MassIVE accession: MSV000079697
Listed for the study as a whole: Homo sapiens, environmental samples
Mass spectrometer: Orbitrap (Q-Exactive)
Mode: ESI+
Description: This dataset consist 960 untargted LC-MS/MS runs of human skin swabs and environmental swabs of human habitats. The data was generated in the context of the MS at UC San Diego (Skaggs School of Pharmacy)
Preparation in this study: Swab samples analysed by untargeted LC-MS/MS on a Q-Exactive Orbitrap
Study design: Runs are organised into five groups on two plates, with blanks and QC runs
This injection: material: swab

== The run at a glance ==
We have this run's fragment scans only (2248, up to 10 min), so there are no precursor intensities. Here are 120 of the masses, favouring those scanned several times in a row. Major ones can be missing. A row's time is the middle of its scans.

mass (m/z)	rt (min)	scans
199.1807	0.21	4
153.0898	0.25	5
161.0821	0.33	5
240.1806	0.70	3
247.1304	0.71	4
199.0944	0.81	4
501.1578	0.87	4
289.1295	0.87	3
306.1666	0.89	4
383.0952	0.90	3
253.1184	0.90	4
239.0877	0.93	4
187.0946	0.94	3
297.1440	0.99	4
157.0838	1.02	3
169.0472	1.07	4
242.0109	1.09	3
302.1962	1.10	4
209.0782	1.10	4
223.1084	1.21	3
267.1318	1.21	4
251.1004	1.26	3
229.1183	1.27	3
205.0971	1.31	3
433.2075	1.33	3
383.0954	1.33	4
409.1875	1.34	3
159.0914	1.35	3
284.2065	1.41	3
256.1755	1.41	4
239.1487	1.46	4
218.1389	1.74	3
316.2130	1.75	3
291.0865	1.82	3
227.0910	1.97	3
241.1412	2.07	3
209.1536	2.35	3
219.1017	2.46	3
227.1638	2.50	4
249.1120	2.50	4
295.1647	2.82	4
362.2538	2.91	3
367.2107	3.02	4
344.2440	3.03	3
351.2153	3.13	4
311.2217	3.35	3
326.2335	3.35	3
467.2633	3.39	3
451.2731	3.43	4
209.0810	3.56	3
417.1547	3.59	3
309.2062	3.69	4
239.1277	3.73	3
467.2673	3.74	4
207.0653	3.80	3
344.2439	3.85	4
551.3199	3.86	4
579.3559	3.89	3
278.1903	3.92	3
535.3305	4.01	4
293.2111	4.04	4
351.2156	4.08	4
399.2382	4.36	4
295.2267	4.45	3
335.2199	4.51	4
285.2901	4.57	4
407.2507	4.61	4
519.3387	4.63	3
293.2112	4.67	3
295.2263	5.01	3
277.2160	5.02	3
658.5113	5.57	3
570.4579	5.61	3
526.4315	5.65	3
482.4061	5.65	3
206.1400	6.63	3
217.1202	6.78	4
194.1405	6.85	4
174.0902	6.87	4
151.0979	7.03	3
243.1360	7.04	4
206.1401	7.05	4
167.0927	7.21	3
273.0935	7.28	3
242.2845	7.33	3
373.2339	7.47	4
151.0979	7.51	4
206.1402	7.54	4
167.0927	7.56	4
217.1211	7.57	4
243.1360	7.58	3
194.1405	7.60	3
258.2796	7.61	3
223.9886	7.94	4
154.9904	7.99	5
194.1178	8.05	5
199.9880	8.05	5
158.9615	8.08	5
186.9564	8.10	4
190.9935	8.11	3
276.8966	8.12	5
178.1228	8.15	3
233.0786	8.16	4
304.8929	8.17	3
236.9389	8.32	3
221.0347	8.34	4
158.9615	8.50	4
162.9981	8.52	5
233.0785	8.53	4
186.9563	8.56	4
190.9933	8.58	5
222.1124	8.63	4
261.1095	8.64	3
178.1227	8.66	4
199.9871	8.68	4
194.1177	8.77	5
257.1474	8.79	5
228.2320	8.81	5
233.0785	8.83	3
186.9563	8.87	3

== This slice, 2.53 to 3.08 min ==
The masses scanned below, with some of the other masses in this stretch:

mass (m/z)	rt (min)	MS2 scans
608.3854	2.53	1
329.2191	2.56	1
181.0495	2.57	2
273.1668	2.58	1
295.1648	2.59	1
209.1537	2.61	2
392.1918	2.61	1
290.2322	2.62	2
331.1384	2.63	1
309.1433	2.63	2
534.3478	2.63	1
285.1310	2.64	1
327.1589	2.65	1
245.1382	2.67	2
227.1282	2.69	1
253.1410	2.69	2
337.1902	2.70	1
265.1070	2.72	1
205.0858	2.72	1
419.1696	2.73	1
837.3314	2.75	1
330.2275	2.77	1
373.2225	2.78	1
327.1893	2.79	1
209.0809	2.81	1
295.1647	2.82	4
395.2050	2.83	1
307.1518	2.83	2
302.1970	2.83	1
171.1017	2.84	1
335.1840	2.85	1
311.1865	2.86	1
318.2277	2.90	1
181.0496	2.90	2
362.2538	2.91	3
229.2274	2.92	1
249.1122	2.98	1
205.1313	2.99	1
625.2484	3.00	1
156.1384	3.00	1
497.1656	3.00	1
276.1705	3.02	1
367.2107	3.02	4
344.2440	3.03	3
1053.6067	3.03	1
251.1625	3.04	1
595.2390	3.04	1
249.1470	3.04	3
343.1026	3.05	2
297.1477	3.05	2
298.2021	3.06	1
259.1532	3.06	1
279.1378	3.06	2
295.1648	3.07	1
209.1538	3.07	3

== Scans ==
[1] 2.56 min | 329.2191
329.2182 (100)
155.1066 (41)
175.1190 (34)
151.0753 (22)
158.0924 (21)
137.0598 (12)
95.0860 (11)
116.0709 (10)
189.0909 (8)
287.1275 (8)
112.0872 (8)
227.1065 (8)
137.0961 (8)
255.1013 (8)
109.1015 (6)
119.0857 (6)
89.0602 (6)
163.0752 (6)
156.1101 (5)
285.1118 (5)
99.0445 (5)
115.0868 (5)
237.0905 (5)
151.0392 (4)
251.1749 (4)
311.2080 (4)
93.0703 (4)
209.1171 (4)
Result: Likely formula C15H28N4O4 ([M+H]+, ion C15H29N4O4+). Confidence 0.95. Class: Carboxylic acids and derivatives.
Assigned peaks:
  m/z 93.0703 C7H9+
  m/z 95.0860 C7H11+
  m/z 99.0445 C5H7O2+
  m/z 109.1015 C8H13+
  m/z 112.0872 C5H10N3+
  m/z 115.0868 C5H11N2O+
  m/z 116.0709 C5H10NO2+
  m/z 119.0857 C9H11+
  m/z 137.0598 C8H9O2+ loss of C7H20N4O2
  m/z 137.0961 C9H13O+ loss of C6H16N4O3
  m/z 151.0392 C8H7O3+
  m/z 151.0753 C9H11O2+ loss of C6H18N4O2
  m/z 155.1066 C9H15O2+ loss of C6H14N4O2
  m/z 158.0924 C6H12N3O2+ loss of C9H17NO2
  m/z 163.0752 C10H11O2+
  m/z 175.1190 C6H15N4O2+ loss of C9H14O2
  m/z 189.0909 C12H13O2+
  m/z 209.1171 C12H17O3+ loss of C3H12N4O
  m/z 251.1749 C14H23N2O2+ loss of CH6N2O2
  m/z 311.2080 C15H27N4O3+ loss of H2O
  m/z 329.2182 precursor

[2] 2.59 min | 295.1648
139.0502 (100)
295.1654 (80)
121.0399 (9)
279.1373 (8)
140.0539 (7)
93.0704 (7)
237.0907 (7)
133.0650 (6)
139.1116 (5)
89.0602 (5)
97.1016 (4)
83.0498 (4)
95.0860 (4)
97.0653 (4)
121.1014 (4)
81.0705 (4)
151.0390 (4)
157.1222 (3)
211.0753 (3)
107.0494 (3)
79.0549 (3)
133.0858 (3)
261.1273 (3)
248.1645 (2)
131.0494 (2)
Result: Tentative composition C15H23N2O4+. A better scan would help confirm this. Confidence 0.68.
Assigned peaks:
  m/z 83.0498 C5H7O+
  m/z 93.0704 C7H9+
  m/z 95.0860 C7H11+
  m/z 97.0653 C6H9O+ loss of C9H14N2O3
  m/z 97.1016 C7H13+ loss of C8H10N2O4
  m/z 121.0399 C6H5N2O+ loss of C9H18O3
  m/z 133.0650 C9H9O+ loss of C6H14N2O3
  m/z 139.0502 C6H7N2O2+ loss of C9H16O2
  m/z 139.1116 C9H15O+ loss of C6H8N2O3
  m/z 295.1654 precursor

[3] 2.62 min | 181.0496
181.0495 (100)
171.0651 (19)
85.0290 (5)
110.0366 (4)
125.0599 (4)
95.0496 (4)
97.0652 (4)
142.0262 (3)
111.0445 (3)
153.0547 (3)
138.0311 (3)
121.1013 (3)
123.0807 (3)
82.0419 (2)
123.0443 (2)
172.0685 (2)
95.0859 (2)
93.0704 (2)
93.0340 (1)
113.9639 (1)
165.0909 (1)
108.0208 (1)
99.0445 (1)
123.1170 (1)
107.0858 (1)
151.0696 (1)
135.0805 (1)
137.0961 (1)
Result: Tentatively Syringic acid, COc1cc(C(=O)O)cc(OC)c1O (C9H10O5, [M+H-H2O]+). Confidence 0.57.
Ranked candidates for C9H10O5 [M+H-H2O]+:
  Syringic acid, COc1cc(C(=O)O)cc(OC)c1O: 57%
  3-Hydroxy-4,5-dimethoxybenzoic acid, COc1cc(C(=O)O)cc(O)c1OC: 4%
  none of these: 39%
Assigned peaks:
  m/z 85.0290 C4H5O2+ loss of C5H4O2
  m/z 93.0340 C6H5O+ loss of C3H4O3
  m/z 93.0704 C7H9+ loss of C2O4
  m/z 95.0496 C6H7O+ loss of C3H2O3
  m/z 97.0652 C6H9O+ loss of C3O3
  m/z 99.0445 C5H7O2+ loss of C4H2O2
  m/z 110.0366 C6H6O2+•
  m/z 111.0445 C6H7O2+ loss of C3H2O2
  m/z 123.0443 C7H7O2+ loss of C2H2O2
  m/z 125.0599 C7H9O2+ loss of C2O2
  m/z 138.0311 C7H6O3+•
  m/z 142.0262 C6H6O4+•
  m/z 153.0547 C8H9O3+ loss of CO
  m/z 181.0495 precursor

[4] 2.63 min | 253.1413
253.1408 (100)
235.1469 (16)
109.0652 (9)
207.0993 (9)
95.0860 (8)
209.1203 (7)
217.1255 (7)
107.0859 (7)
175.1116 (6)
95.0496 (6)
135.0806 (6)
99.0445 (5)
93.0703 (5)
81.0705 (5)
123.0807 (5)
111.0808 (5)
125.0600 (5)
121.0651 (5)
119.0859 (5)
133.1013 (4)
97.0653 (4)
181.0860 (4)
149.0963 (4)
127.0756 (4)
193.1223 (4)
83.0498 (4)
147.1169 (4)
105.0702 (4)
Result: Tentative composition C12H22NaO4+. The call may need more than this one scan. Confidence 0.69.
Assigned peaks:
  m/z 81.0705 C6H9+ loss of C6H13NaO4
  m/z 83.0498 C5H7O+ loss of C7H15NaO3
  m/z 93.0703 C7H9+
  m/z 95.0496 C6H7O+
  m/z 95.0860 C7H11+ loss of C5H11NaO4
  m/z 97.0653 C6H9O+ loss of C6H13NaO3
  m/z 99.0445 C5H7O2+ loss of C7H15NaO2
  m/z 105.0702 C8H9+
  m/z 107.0859 C8H11+
  m/z 109.0652 C7H9O+
  m/z 111.0808 C7H11O+ loss of C5H11NaO3
  m/z 119.0859 C9H11+
  m/z 121.0651 C8H9O+
  m/z 123.0807 C8H11O+
  m/z 125.0600 C7H9O2+
  m/z 127.0756 C7H11O2+ loss of C5H11NaO2
  m/z 133.1013 C10H13+
  m/z 135.0806 C9H11O+
  m/z 147.1169 C11H15+
  m/z 149.0963 C10H13O+
  m/z 175.1116 C12H15O+
  m/z 193.1223 C12H17O2+
  m/z 207.0993 C10H16NaO3+ loss of C2H6O
  m/z 253.1408 precursor

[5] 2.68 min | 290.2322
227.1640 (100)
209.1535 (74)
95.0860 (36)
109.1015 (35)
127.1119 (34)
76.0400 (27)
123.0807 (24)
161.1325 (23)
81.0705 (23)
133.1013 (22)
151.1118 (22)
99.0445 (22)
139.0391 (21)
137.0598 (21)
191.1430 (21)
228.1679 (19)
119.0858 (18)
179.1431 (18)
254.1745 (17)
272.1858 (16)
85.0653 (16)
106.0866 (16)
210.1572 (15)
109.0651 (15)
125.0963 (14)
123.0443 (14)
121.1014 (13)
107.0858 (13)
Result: Composition C15H32NO4+; not identified further. Confidence 0.96.
Assigned peaks:
  m/z 81.0705 C6H9+
  m/z 85.0653 C5H9O+
  m/z 95.0860 C7H11+
  m/z 99.0445 C5H7O2+
  m/z 107.0858 C8H11+
  m/z 109.0651 C7H9O+
  m/z 109.1015 C8H13+
  m/z 119.0858 C9H11+
  m/z 121.1014 C9H13+
  m/z 123.0443 C7H7O2+
  m/z 123.0807 C8H11O+
  m/z 125.0963 C8H13O+
  m/z 127.1119 C8H15O+ loss of C7H17NO3
  m/z 133.1013 C10H13+
  m/z 137.0598 C8H9O2+
  m/z 151.1118 C10H15O+
  m/z 161.1325 C12H17+
  m/z 179.1431 C12H19O+
  m/z 191.1430 C13H19O+
  m/z 209.1535 C13H21O2+
  m/z 227.1640 C13H23O3+

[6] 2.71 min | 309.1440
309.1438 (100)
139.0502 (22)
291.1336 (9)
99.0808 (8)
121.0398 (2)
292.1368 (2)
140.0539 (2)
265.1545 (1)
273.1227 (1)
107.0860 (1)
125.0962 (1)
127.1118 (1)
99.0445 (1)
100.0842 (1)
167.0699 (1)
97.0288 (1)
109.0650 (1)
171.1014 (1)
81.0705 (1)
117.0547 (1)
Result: Tentative composition C15H21N2O5+. A better scan would help confirm this. Confidence 0.73.
Assigned peaks:
  m/z 99.0808 C6H11O+
  m/z 121.0398 C6H5N2O+ loss of C9H16O4
  m/z 139.0502 C6H7N2O2+ loss of C9H14O3
  m/z 265.1545 C14H21N2O3+ loss of CO2
  m/z 273.1227 C15H17N2O3+ loss of 2 H2O
  m/z 291.1336 C15H19N2O4+ loss of H2O
  m/z 309.1438 precursor

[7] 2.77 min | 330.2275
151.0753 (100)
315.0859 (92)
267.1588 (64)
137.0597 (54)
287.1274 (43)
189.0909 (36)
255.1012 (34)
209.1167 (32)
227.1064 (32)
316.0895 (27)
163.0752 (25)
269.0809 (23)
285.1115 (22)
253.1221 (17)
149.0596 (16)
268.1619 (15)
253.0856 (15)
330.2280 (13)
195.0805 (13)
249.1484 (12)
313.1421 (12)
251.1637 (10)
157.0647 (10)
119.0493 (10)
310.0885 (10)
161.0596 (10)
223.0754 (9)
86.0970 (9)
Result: Likely formula C17H28O5 ([M+NH4]+, ion C17H32NO5+). Some main peaks are unassigned, so the spectrum may be mixed.

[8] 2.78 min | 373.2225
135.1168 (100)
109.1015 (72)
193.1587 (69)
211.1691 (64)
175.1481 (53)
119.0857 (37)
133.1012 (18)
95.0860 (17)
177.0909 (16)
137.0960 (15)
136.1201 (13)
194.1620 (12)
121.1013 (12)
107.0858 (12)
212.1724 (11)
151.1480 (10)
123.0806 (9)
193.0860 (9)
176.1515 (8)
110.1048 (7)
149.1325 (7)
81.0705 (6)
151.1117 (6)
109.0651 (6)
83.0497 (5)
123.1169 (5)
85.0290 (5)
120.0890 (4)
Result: Likely formula C19H32O7 ([M+H]+, ion C19H33O7+). Confidence 0.98. Class: Fatty Acyls.
Ranked candidates for C19H32O7 [M+H]+:
  CC1=CC(=O)CC(C)(C)C1CCC(C)OC1OC(CO)C(O)C(O)C1O: 12%
  none of these: 88%
Assigned peaks:
  m/z 81.0705 C6H9+
  m/z 83.0497 C5H7O+
  m/z 85.0290 C4H5O2+
  m/z 95.0860 C7H11+
  m/z 107.0858 C8H11+
  m/z 109.0651 C7H9O+
  m/z 109.1015 C8H13+
  m/z 119.0857 C9H11+
  m/z 121.1013 C9H13+
  m/z 123.0806 C8H11O+
  m/z 123.1169 C9H15+
  m/z 133.1012 C10H13+
  m/z 135.1168 C10H15+
  m/z 137.0960 C9H13O+
  m/z 149.1325 C11H17+
  m/z 151.1117 C10H15O+
  m/z 151.1480 C11H19+
  m/z 175.1481 C13H19+ loss of C6H14O7
  m/z 177.0909 C11H13O2+
  m/z 193.0860 C11H13O3+
  m/z 193.1587 C13H21O+ loss of C6H12O6
  m/z 211.1691 C13H23O2+ loss of C6H10O5

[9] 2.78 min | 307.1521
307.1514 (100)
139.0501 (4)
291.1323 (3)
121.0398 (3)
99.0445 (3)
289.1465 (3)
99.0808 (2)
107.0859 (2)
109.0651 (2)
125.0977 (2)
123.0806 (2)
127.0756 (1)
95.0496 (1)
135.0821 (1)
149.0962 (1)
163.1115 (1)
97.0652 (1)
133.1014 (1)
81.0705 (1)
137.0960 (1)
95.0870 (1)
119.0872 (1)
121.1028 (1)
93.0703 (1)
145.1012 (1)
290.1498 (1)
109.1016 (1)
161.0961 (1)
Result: Likely formula C15H24O5 ([M+Na]+, ion C15H24NaO5+). Confidence 0.75.
Assigned peaks:
  m/z 81.0705 C6H9+
  m/z 93.0703 C7H9+
  m/z 95.0496 C6H7O+
  m/z 97.0652 C6H9O+
  m/z 99.0445 C5H7O2+
  m/z 99.0808 C6H11O+
  m/z 107.0859 C8H11+
  m/z 109.0651 C7H9O+ loss of C8H15NaO4
  m/z 109.1016 C8H13+ loss of C7H11NaO5
  m/z 123.0806 C8H11O+ loss of C7H13NaO4
  m/z 127.0756 C7H11O2+ loss of C8H13NaO3
  m/z 133.1014 C10H13+ loss of C5H11NaO5
  m/z 137.0960 C9H13O+ loss of C6H11NaO4
  m/z 145.1012 C11H13+
  m/z 149.0962 C10H13O+ loss of C5H11NaO4
  m/z 161.0961 C11H13O+
  m/z 163.1115 C11H15O+ loss of C4H9NaO4
  m/z 307.1514 precursor

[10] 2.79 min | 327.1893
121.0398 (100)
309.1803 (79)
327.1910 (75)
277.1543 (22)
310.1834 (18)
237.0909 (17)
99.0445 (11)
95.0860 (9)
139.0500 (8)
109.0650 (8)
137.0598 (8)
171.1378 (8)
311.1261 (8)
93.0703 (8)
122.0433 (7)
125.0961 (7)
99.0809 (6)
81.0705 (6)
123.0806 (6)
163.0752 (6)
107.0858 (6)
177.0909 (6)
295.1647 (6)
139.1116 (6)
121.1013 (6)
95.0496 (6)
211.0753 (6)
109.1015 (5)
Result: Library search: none. No formula scored well. By mass alone: 139.0500 C6H7N2O2+, 125.0961 C8H13O+, 123.0806 C8H11O+, 121.1013 C9H13+, 109.1015 C8H13+, 109.0650 C7H9O+, 107.0858 C8H11+, 99.0809 C6H11O+, 99.0445 C5H7O2+, 95.0860 C7H11+, 95.0496 C6H7O+, 93.0703 C7H9+, 81.0705 C6H9+.

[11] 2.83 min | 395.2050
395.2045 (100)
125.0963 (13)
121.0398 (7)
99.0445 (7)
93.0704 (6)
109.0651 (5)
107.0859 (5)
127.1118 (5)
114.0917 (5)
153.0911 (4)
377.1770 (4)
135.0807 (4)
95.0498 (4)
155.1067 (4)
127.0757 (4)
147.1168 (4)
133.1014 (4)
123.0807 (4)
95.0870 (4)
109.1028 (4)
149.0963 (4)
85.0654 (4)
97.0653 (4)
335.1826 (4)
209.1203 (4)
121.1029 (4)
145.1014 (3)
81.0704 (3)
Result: Elutes with scan 8, and together they fit one molecule, C19H32O7, as [M+H]+ there and [M+Na]+ here. That would make the ion C19H32NaO7+.
Assigned peaks:
  m/z 81.0704 C6H9+
  m/z 85.0654 C5H9O+
  m/z 93.0704 C7H9+
  m/z 95.0498 C6H7O+
  m/z 97.0653 C6H9O+
  m/z 99.0445 C5H7O2+
  m/z 107.0859 C8H11+
  m/z 109.0651 C7H9O+
  m/z 123.0807 C8H11O+
  m/z 125.0963 C8H13O+
  m/z 127.0757 C7H11O2+
  m/z 127.1118 C8H15O+
  m/z 133.1014 C10H13+
  m/z 135.0807 C9H11O+
  m/z 145.1014 C11H13+
  m/z 147.1168 C11H15+
  m/z 149.0963 C10H13O+
  m/z 153.0911 C9H13O2+
  m/z 155.1067 C9H15O2+
  m/z 335.1826 C17H28NaO5+ loss of C2H4O2
  m/z 395.2045 precursor

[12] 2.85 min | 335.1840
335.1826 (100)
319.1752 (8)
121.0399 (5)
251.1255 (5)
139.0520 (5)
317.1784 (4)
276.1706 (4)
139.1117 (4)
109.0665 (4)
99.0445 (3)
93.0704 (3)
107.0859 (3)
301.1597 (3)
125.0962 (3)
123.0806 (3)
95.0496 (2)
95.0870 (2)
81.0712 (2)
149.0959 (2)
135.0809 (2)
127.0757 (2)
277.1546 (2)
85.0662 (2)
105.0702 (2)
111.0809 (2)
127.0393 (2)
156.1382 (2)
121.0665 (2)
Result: Elutes with scan 7, and together they fit one molecule, C17H28O5, as [M+NH4]+ there and [M+Na]+ here. So this ion is probably C17H28NaO5+.
Assigned peaks:
  m/z 93.0704 C7H9+
  m/z 95.0496 C6H7O+
  m/z 99.0445 C5H7O2+
  m/z 105.0702 C8H9+
  m/z 107.0859 C8H11+
  m/z 111.0809 C7H11O+
  m/z 123.0806 C8H11O+
  m/z 125.0962 C8H13O+
  m/z 127.0393 C6H7O3+
  m/z 127.0757 C7H11O2+
  m/z 135.0809 C9H11O+
  m/z 139.1117 C9H15O+ loss of C8H13NaO4
  m/z 149.0959 C10H13O+ loss of C7H15NaO4
  m/z 251.1255 C12H20NaO4+ loss of C5H8O
  m/z 335.1826 precursor

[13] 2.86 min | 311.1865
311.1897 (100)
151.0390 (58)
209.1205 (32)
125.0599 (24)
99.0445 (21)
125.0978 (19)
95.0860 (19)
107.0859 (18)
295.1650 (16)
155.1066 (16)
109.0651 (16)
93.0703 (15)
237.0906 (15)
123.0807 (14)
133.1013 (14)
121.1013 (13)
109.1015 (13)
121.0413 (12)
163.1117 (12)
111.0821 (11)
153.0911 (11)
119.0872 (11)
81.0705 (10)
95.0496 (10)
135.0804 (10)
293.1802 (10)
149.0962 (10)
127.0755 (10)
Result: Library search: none. No formula scored well. By mass alone: 163.1117 C11H15O+, 155.1066 C9H15O2+, 149.0962 C10H13O+, 135.0804 C9H11O+, 133.1013 C10H13+, 127.0755 C7H11O2+, 125.0599 C7H9O2+, 123.0807 C8H11O+, 121.1013 C9H13+, 109.1015 C8H13+, 109.0651 C7H9O+, 107.0859 C8H11+, 99.0445 C5H7O2+, 95.0860 C7H11+, 95.0496 C6H7O+, 93.0703 C7H9+, 81.0705 C6H9+.

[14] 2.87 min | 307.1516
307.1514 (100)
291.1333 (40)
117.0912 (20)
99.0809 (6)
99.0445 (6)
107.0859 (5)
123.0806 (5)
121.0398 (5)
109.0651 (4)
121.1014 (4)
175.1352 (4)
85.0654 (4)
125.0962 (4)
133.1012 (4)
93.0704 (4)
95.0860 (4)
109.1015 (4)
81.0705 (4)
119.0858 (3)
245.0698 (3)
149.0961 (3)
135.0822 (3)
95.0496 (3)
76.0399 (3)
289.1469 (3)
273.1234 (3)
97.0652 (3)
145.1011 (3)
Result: Likely formula C15H24O5 ([M+Na]+, ion C15H24NaO5+). A better scan would help confirm this. Confidence 0.89.
Assigned peaks:
  m/z 81.0705 C6H9+
  m/z 85.0654 C5H9O+
  m/z 93.0704 C7H9+
  m/z 95.0496 C6H7O+
  m/z 95.0860 C7H11+
  m/z 97.0652 C6H9O+
  m/z 99.0445 C5H7O2+
  m/z 99.0809 C6H11O+
  m/z 107.0859 C8H11+
  m/z 109.0651 C7H9O+ loss of C8H15NaO4
  m/z 109.1015 C8H13+ loss of C7H11NaO5
  m/z 117.0912 C6H13O2+ loss of C9H11NaO3
  m/z 119.0858 C9H11+ loss of C6H13NaO5
  m/z 121.1014 C9H13+ loss of C6H11NaO5
  m/z 123.0806 C8H11O+ loss of C7H13NaO4
  m/z 125.0962 C8H13O+ loss of C7H11NaO4
  m/z 133.1012 C10H13+ loss of C5H11NaO5
  m/z 145.1011 C11H13+
  m/z 149.0961 C10H13O+ loss of C5H11NaO4
  m/z 307.1514 precursor

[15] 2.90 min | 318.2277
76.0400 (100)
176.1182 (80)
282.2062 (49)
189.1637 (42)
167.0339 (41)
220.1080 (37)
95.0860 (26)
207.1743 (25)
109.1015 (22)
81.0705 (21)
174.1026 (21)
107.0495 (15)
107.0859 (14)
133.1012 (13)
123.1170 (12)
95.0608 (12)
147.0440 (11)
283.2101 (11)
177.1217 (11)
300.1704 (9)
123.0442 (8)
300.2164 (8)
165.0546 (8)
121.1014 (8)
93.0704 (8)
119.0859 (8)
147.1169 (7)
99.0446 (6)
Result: Tentative composition C16H32NO5+. Confidence 0.51.
Assigned peaks:
  m/z 76.0400 C2H6NO2+
  m/z 81.0705 C6H9+
  m/z 93.0704 C7H9+
  m/z 95.0860 C7H11+
  m/z 99.0446 C5H7O2+
  m/z 107.0495 C7H7O+
  m/z 107.0859 C8H11+
  m/z 109.1015 C8H13+
  m/z 119.0859 C9H11+
  m/z 121.1014 C9H13+
  m/z 123.0442 C7H7O2+
  m/z 123.1170 C9H15+ loss of C7H17NO5
  m/z 133.1012 C10H13+
  m/z 147.0440 C9H7O2+
  m/z 147.1169 C11H15+
  m/z 165.0546 C9H9O3+
  m/z 189.1637 C14H21+
  m/z 207.1743 C14H23O+
  m/z 282.2062 C16H28NO3+ loss of 2 H2O
  m/z 300.2164 C16H30NO4+ loss of H2O

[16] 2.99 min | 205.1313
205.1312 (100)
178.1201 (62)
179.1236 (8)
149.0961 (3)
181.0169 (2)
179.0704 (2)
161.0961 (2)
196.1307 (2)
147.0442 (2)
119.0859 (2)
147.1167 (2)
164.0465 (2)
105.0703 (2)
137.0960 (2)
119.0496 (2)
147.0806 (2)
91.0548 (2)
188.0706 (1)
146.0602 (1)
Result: Tentative composition C10H18N2NaO+. Confidence 0.85.
Assigned peaks:
  m/z 149.0961 C10H13O+
  m/z 178.1201 C9H17NNaO+ loss of HCN
  m/z 205.1312 precursor

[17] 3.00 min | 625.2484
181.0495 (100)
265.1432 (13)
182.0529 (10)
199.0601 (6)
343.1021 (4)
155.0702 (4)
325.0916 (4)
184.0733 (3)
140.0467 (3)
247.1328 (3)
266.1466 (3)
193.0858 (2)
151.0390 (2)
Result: [M+H]+ of C30H40O14; a weak lead is COc1cc(C(=O)OCC2OC(OC3CC4(C)COC(C)(C3)C4(O)C=CC(C)=CC(=O)O)C(O)C(O)C2O)cc(OC)c1O or something close to it. Confidence 0.64. Class: Tannins.
Assigned peaks:
  m/z 181.0495 C9H9O4+
  m/z 199.0601 C9H11O5+
  m/z 265.1432 C15H21O4+
  m/z 343.1021 C15H19O9+

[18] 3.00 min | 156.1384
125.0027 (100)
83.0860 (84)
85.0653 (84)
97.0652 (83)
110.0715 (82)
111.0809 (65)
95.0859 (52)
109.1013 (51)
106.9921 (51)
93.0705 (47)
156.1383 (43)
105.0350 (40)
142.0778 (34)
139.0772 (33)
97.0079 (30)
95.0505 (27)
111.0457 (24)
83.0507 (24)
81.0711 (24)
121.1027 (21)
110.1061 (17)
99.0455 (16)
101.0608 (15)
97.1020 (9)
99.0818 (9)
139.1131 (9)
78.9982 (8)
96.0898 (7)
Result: Composition C9H18NO+; not identified further.

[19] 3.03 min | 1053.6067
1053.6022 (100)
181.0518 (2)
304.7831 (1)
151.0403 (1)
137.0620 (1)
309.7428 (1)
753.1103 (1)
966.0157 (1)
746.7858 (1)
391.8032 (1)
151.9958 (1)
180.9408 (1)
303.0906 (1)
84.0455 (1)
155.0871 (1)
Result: Tentative composition C46H94NaO24+. Another ion of the same compound would help confirm this.

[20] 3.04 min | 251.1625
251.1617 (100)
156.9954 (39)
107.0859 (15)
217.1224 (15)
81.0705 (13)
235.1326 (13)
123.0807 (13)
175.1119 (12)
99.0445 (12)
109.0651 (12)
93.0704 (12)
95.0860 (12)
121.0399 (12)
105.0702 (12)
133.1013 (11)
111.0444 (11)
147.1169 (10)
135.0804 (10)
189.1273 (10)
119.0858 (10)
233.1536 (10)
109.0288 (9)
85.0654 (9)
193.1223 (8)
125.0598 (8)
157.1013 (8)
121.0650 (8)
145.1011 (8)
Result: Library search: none. No formula scored well. By mass alone: 147.1169 C11H15+, 145.1011 C11H13+, 135.0804 C9H11O+, 133.1013 C10H13+, 125.0598 C7H9O2+, 123.0807 C8H11O+, 121.0650 C8H9O+, 119.0858 C9H11+, 111.0444 C6H7O2+, 109.0651 C7H9O+, 107.0859 C8H11+, 99.0445 C5H7O2+, 95.0860 C7H11+, 85.0654 C5H9O+, 81.0705 C6H9+.

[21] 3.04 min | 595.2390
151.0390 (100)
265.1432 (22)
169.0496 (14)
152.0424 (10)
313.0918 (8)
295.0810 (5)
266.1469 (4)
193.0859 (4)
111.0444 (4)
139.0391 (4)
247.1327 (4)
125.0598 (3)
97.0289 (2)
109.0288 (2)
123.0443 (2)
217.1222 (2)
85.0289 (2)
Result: Tentative composition C29H39O13+. Confidence 0.81.
Assigned peaks:
  m/z 151.0390 C8H7O3+
  m/z 169.0496 C8H9O4+
  m/z 265.1432 C15H21O4+
  m/z 295.0810 C14H15O7+
  m/z 313.0918 C14H17O8+

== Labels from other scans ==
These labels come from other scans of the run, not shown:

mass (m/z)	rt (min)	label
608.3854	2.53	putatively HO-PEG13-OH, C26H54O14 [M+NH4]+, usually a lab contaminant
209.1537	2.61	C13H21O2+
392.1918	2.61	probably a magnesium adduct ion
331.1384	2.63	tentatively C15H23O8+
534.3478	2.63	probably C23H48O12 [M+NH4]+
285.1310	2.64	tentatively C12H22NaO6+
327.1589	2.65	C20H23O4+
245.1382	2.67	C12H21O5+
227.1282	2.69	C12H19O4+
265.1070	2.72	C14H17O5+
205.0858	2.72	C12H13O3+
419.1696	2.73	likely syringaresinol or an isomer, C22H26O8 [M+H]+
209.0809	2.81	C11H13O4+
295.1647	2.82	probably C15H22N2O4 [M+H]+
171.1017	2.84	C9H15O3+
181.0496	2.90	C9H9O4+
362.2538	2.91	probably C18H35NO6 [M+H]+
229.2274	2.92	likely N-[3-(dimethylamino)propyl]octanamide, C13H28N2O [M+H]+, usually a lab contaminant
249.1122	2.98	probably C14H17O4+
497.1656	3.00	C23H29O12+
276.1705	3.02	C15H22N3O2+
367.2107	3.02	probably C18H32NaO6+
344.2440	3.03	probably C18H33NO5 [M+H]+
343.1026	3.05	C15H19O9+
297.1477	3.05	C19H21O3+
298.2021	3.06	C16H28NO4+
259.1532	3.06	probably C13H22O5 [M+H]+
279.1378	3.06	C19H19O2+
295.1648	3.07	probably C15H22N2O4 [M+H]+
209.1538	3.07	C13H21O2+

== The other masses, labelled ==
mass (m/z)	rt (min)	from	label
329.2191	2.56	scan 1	probably C15H28N4O4 [M+H]+
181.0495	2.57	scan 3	tentatively Syringic acid, C9H10O5 [M+H-H2O]+
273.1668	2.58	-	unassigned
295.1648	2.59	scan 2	tentatively C15H23N2O4+
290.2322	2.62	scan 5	C15H32NO4+
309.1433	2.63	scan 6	tentatively C15H21N2O5+
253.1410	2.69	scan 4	tentatively C12H22NaO4+
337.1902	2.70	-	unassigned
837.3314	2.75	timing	probably [2M+H]+ of the molecule that gives 419.1696 (likely syringaresinol or an isomer)
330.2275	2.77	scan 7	probably C17H28O5 [M+NH4]+ (the spectrum may be mixed)
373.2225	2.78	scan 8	probably C19H32O7 [M+H]+
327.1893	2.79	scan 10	unassigned
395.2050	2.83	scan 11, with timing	probably [M+Na]+ of the molecule that gives 373.2225 (C19H32O7)
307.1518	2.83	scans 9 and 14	probably C15H24O5 [M+Na]+
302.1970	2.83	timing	probably [M+NH4]+ of the molecule that gives 307.1518 (C15H24O5)
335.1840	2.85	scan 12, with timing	probably [M+Na]+ of the molecule that gives 330.2275 (C17H28O5)
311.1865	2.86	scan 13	unassigned
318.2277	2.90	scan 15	tentatively C16H32NO5+
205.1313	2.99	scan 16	tentatively C10H18N2NaO+
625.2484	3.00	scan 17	tentatively COc1cc(C(=O)OCC2OC(OC3CC4(C)COC(C)(C3)C4(O)C=CC(C)=CC(=O)O)C(O)C(O)C2O)cc(OC)c1O or an isomer, C30H40O14 [M+H]+
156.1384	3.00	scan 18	probably C9H18NO+
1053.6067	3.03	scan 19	tentatively C46H94NaO24+
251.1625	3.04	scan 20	unassigned
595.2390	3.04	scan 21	tentatively C29H39O13+
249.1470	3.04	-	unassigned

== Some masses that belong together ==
- At 2.73 min, 2 masses probably come from one molecule, likely syringaresinol or an isomer (C22H26O8): 419.1696 [M+H]+ and 837.3314 [2M+H]+.
- At 2.77 min, 2 masses probably come from one molecule, C17H28O5: 330.2275 [M+NH4]+ and 335.1840 [M+Na]+.
- At 2.78 min, 2 masses probably come from one molecule, C19H32O7: 373.2225 [M+H]+ and 395.2050 [M+Na]+.
- At 2.83 min, 2 masses probably come from one molecule, C15H24O5: 307.1518 [M+Na]+ and 302.1970 [M+NH4]+.